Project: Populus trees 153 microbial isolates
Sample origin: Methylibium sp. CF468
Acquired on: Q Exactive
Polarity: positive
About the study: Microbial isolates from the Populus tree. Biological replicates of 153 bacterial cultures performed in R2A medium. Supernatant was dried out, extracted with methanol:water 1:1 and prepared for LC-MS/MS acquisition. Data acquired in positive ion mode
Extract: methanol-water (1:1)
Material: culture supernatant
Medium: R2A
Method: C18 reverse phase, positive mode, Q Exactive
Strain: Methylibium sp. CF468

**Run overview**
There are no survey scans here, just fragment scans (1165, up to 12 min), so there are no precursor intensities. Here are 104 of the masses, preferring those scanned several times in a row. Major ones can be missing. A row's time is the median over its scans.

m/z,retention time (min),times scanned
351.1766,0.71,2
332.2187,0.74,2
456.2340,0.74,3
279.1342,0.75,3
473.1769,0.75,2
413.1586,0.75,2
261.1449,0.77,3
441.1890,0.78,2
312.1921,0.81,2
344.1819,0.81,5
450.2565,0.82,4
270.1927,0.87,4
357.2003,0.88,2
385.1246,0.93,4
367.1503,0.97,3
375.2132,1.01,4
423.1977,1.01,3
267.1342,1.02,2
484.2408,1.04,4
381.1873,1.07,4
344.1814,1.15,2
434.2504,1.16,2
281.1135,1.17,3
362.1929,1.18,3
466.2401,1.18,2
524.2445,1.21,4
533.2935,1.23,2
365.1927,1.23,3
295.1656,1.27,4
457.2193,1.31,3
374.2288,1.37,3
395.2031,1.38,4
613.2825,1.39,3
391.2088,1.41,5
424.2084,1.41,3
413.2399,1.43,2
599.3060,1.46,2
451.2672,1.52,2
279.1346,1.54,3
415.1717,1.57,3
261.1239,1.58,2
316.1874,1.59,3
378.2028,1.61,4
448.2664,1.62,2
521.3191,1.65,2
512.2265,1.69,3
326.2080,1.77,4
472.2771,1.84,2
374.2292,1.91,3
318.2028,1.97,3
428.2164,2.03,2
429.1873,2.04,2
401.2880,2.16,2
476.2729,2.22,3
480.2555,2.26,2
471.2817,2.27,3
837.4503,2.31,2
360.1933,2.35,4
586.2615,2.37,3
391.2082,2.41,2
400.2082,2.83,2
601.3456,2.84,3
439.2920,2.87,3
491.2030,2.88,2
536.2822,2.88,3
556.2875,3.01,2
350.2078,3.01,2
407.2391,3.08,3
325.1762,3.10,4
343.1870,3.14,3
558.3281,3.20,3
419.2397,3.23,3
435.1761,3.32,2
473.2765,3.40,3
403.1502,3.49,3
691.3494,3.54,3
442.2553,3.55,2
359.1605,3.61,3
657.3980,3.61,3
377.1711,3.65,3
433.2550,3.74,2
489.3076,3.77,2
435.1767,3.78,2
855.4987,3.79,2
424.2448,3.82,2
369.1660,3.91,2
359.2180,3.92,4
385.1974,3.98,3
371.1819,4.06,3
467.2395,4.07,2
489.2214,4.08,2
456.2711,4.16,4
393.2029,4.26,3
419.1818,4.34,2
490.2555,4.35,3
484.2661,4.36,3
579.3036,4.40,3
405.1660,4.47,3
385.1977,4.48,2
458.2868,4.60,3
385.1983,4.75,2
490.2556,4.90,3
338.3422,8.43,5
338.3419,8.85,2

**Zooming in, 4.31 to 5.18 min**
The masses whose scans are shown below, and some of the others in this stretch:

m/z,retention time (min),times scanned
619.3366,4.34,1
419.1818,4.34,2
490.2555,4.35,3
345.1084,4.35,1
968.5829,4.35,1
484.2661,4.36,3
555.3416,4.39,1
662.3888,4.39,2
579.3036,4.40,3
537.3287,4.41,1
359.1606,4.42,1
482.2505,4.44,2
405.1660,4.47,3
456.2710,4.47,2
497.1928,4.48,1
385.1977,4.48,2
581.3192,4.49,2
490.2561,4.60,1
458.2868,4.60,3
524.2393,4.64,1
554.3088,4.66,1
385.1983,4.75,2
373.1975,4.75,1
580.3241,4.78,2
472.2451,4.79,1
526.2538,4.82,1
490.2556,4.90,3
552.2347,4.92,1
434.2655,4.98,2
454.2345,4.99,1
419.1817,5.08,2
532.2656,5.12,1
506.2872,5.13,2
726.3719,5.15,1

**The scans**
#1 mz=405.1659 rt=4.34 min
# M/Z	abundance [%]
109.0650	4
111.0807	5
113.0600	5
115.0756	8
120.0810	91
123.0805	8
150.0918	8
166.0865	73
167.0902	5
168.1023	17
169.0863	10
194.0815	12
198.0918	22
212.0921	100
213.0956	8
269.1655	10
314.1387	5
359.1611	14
C20H25N2O7+; most likely C20H24N2O7 as [M+H]+. No structure assigned. (p = 0.86). Class: Carboxylic acids and derivatives.
Peak formulas, by exact mass:
- 109.0650 C7H9O+
- 111.0807 C7H11O+
- 113.0600 C6H9O2+
- 115.0756 C6H11O2+
- 123.0805 C8H11O+
- 150.0918 C9H12NO+
- 166.0865 C9H12NO2+
- 168.1023 C9H14NO2+
- 169.0863 C9H13O3+
- 194.0815 C10H12NO3+
- 198.0918 C13H12NO+
- 212.0921 C10H14NO4+
- 269.1655 C17H21N2O+
- 314.1387 C18H20NO4+
- 359.1611 C19H23N2O5+

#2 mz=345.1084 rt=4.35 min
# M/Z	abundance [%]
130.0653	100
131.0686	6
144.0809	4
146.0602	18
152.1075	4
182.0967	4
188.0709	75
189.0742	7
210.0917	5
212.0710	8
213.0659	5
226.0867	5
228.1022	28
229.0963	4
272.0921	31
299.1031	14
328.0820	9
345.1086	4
C17H17N2O6+; most likely C17H16N2O6 as [M+H]+. No structure assigned. (p = 0.99).
Peak formulas, by exact mass:
- 130.0653 C9H8N+
- 146.0602 C9H8NO+
- 182.0967 C13H12N+
- 188.0709 C11H10NO2+
- 210.0917 C14H12NO+
- 212.0710 C13H10NO2+
- 213.0659 C12H9N2O2+
- 226.0867 C14H12NO2+
- 228.1022 C14H14NO2+
- 272.0921 C15H14NO4+
- 299.1031 C16H15N2O4+
- 328.0820 C17H14NO6+
- 345.1086 C17H17N2O6+ (precursor)

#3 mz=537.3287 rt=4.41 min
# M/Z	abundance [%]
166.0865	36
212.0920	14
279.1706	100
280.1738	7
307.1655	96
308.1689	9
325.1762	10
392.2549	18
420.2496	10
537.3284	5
Ion formula probably C27H45N4O7+. This ion alone may not settle the call. (p = 0.71).
Peak formulas, by exact mass:
- 166.0865 C9H12NO2+
- 212.0920 C10H14NO4+
- 279.1706 C15H23N2O3+
- 307.1655 C16H23N2O4+
- 325.1762 C16H25N2O5+
- 392.2549 C21H34N3O4+
- 420.2496 C22H34N3O5+
- 537.3284 C27H45N4O7+ (precursor)

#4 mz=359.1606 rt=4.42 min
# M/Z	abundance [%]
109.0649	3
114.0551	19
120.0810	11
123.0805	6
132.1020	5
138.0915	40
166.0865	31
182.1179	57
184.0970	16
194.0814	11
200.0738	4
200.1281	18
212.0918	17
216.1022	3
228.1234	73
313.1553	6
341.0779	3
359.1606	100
Ion formula probably C19H23N2O5+. (p = 0.55).
Peak formulas, by exact mass:
- 109.0649 C7H9O+
- 114.0551 C5H8NO2+
- 123.0805 C8H11O+
- 132.1020 C6H14NO2+
- 138.0915 C8H12NO+
- 166.0865 C9H12NO2+
- 182.1179 C10H16NO2+
- 184.0970 C9H14NO3+
- 194.0814 C10H12NO3+
- 200.1281 C10H18NO3+
- 212.0918 C10H14NO4+
- 216.1022 C13H14NO2+
- 228.1234 C11H18NO4+
- 313.1553 C18H21N2O3+
- 359.1606 C19H23N2O5+ (precursor)

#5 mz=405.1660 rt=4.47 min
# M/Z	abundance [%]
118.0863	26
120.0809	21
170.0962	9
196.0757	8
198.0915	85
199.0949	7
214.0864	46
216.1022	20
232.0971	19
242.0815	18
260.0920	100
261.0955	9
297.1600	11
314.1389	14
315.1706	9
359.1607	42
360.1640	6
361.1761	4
C20H25N2O7+; most likely C20H24N2O7 as [M+H]+. No structure assigned. (p = 0.97). Class: Carboxylic acids and derivatives.
Peak formulas, by exact mass:
- 118.0863 C5H12NO2+
- 170.0962 C12H12N+
- 196.0757 C13H10NO+
- 198.0915 C13H12NO+
- 214.0864 C13H12NO2+
- 216.1022 C13H14NO2+
- 232.0971 C13H14NO3+
- 242.0815 C14H12NO3+
- 260.0920 C14H14NO4+
- 297.1600 C18H21N2O2+
- 314.1389 C18H20NO4+
- 315.1706 C18H23N2O3+
- 359.1607 C19H23N2O5+
- 361.1761 C19H25N2O5+

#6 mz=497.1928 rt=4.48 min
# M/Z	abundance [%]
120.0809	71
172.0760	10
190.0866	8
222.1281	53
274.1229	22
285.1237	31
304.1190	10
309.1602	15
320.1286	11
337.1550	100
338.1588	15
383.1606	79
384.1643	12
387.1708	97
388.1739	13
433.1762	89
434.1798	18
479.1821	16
C26H29N2O8+; most likely C26H28N2O8 as [M+H]+. No structure assigned. (p = 0.95).
Peak formulas, by exact mass:
- 172.0760 C11H10NO+
- 190.0866 C11H12NO2+
- 222.1281 C16H16N+
- 274.1229 C19H16NO+
- 285.1237 C16H17N2O3+
- 304.1190 C16H18NO5+
- 309.1602 C19H21N2O2+
- 320.1286 C20H18NO3+
- 337.1550 C20H21N2O3+
- 383.1606 C21H23N2O5+
- 387.1708 C24H23N2O3+
- 433.1762 C25H25N2O5+
- 479.1821 C26H27N2O7+

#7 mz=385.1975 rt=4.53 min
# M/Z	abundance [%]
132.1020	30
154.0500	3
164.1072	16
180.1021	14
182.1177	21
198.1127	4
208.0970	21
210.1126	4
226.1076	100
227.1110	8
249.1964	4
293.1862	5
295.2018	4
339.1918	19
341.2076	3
C18H29N2O7+; most likely C18H28N2O7 as [M+H]+. No structure assigned. (p = 0.85). Class: Carboxylic acids and derivatives.
Peak formulas, by exact mass:
- 132.1020 C6H14NO2+
- 164.1072 C10H14NO+
- 180.1021 C10H14NO2+
- 182.1177 C10H16NO2+
- 198.1127 C10H16NO3+
- 208.0970 C11H14NO3+
- 210.1126 C11H16NO3+
- 226.1076 C11H16NO4+
- 293.1862 C16H25N2O3+
- 295.2018 C16H27N2O3+
- 339.1918 C17H27N2O5+

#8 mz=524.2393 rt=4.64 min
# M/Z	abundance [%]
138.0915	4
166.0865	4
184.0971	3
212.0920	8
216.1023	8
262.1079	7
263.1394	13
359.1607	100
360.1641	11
C28H34N3O7+; most likely C28H33N3O7 as [M+H]+. No structure assigned. (p = 0.96). Class: Carboxylic acids and derivatives.
Peak formulas, by exact mass:
- 166.0865 C9H12NO2+
- 212.0920 C10H14NO4+
- 216.1023 C13H14NO2+
- 262.1079 C14H16NO4+
- 263.1394 C14H19N2O3+
- 359.1607 C19H23N2O5+

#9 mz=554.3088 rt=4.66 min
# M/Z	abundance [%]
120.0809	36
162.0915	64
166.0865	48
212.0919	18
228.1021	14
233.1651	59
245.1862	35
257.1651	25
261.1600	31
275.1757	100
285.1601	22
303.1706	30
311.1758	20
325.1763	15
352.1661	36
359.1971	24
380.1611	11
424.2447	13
C27H44N3O9+; most likely C27H43N3O9 as [M+H]+. No structure assigned. (p = 0.94).
Peak formulas, by exact mass:
- 162.0915 C10H12NO+
- 166.0865 C9H12NO2+
- 212.0919 C10H14NO4+
- 228.1021 C14H14NO2+
- 233.1651 C14H21N2O+
- 245.1862 C12H25N2O3+
- 257.1651 C16H21N2O+
- 261.1600 C15H21N2O2+
- 275.1757 C16H23N2O2+
- 285.1601 C17H21N2O2+
- 303.1706 C17H23N2O3+
- 325.1763 C16H25N2O5+
- 359.1971 C20H27N2O4+
- 424.2447 C21H34N3O6+

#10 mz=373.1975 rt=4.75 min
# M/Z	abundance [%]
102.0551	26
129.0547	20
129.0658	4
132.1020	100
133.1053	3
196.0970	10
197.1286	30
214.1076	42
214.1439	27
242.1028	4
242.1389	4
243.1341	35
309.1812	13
C17H29N2O7+; most likely C17H28N2O7 as [M+H]+. No structure assigned. (p = 1.00). Class: Carboxylic acids and derivatives.
Peak formulas, by exact mass:
- 102.0551 C4H8NO2+
- 129.0547 C6H9O3+
- 132.1020 C6H14NO2+
- 196.0970 C10H14NO3+
- 197.1286 C10H17N2O2+
- 214.1076 C10H16NO4+
- 214.1439 C11H20NO3+
- 242.1028 C11H16NO5+
- 243.1341 C11H19N2O4+
- 309.1812 C16H25N2O4+

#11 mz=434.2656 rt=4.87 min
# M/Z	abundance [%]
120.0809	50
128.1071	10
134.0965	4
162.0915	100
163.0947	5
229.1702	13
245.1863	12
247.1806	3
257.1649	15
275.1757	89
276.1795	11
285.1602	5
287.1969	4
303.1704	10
C23H36N3O5+; most likely C23H35N3O5 as [M+H]+. No structure assigned. (p = 0.99).
Peak formulas, by exact mass:
- 128.1071 C7H14NO+
- 162.0915 C10H12NO+
- 229.1702 C15H21N2+
- 245.1863 C12H25N2O3+
- 257.1649 C16H21N2O+
- 275.1757 C16H23N2O2+
- 285.1602 C17H21N2O2+
- 287.1969 C14H27N2O4+
- 303.1704 C17H23N2O3+

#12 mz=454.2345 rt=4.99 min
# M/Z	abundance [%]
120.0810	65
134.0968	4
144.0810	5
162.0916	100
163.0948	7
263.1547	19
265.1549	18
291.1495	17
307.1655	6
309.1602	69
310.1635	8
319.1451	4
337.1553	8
C25H32N3O5+; most likely C25H31N3O5 as [M+H]+. No structure assigned. (p = 0.97). Class: Carboxylic acids and derivatives.
Peak formulas, by exact mass:
- 134.0968 C9H12N+
- 144.0810 C10H10N+
- 162.0916 C10H12NO+
- 263.1547 C18H19N2+
- 265.1549 C14H21N2O3+
- 291.1495 C19H19N2O+
- 307.1655 C16H23N2O4+
- 309.1602 C19H21N2O2+
- 337.1553 C20H21N2O3+
Structure candidates for C25H31N3O5 [M+H]+, most likely first:
- CC(C)C(NC(=O)C(Cc1ccccc1)NC(=O)C(Cc1ccccc1)NCC=O)C(=O)O (in silico) (13%)
- CC(=O)NC(Cc1ccccc1)C(=O)NC(Cc1ccccc1)C(=O)NC(C(=O)O)C(C)C (in silico) (4%)
- not listed (83%)

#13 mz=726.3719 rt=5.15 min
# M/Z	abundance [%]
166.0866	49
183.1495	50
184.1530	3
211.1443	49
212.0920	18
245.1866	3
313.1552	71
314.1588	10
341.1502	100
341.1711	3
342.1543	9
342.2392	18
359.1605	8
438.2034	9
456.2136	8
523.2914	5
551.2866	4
Unassigned.

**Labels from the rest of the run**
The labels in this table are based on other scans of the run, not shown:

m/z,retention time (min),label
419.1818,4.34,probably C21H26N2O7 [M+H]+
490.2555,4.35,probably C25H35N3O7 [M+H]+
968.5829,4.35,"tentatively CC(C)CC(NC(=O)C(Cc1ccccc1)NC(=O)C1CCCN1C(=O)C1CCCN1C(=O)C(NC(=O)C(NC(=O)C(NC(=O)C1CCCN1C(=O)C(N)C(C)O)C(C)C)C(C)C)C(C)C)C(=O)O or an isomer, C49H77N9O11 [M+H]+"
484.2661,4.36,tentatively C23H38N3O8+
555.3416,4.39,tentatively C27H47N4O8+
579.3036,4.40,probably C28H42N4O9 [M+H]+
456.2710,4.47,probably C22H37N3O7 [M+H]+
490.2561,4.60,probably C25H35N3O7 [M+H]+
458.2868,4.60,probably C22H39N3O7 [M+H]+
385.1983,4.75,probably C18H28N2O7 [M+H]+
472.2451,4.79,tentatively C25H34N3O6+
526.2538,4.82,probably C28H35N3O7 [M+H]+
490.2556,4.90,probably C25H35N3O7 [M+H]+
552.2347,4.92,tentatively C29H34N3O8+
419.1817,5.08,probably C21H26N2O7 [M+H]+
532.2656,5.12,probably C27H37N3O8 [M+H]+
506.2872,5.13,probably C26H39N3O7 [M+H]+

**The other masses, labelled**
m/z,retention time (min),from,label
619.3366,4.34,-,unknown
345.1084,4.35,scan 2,probably C17H16N2O6 [M+H]+
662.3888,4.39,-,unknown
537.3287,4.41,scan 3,tentatively C27H45N4O7+
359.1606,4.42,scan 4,tentatively C19H23N2O5+
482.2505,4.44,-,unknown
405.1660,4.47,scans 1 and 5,probably C20H24N2O7 [M+H]+
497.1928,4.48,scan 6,probably C26H28N2O8 [M+H]+
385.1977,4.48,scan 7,probably C18H28N2O7 [M+H]+
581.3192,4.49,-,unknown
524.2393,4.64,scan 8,probably C28H33N3O7 [M+H]+
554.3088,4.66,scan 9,probably C27H43N3O9 [M+H]+
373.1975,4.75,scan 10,probably C17H28N2O7 [M+H]+
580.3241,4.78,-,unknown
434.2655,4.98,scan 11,probably C23H35N3O5 [M+H]+
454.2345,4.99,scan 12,probably C25H31N3O5 [M+H]+
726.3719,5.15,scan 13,unknown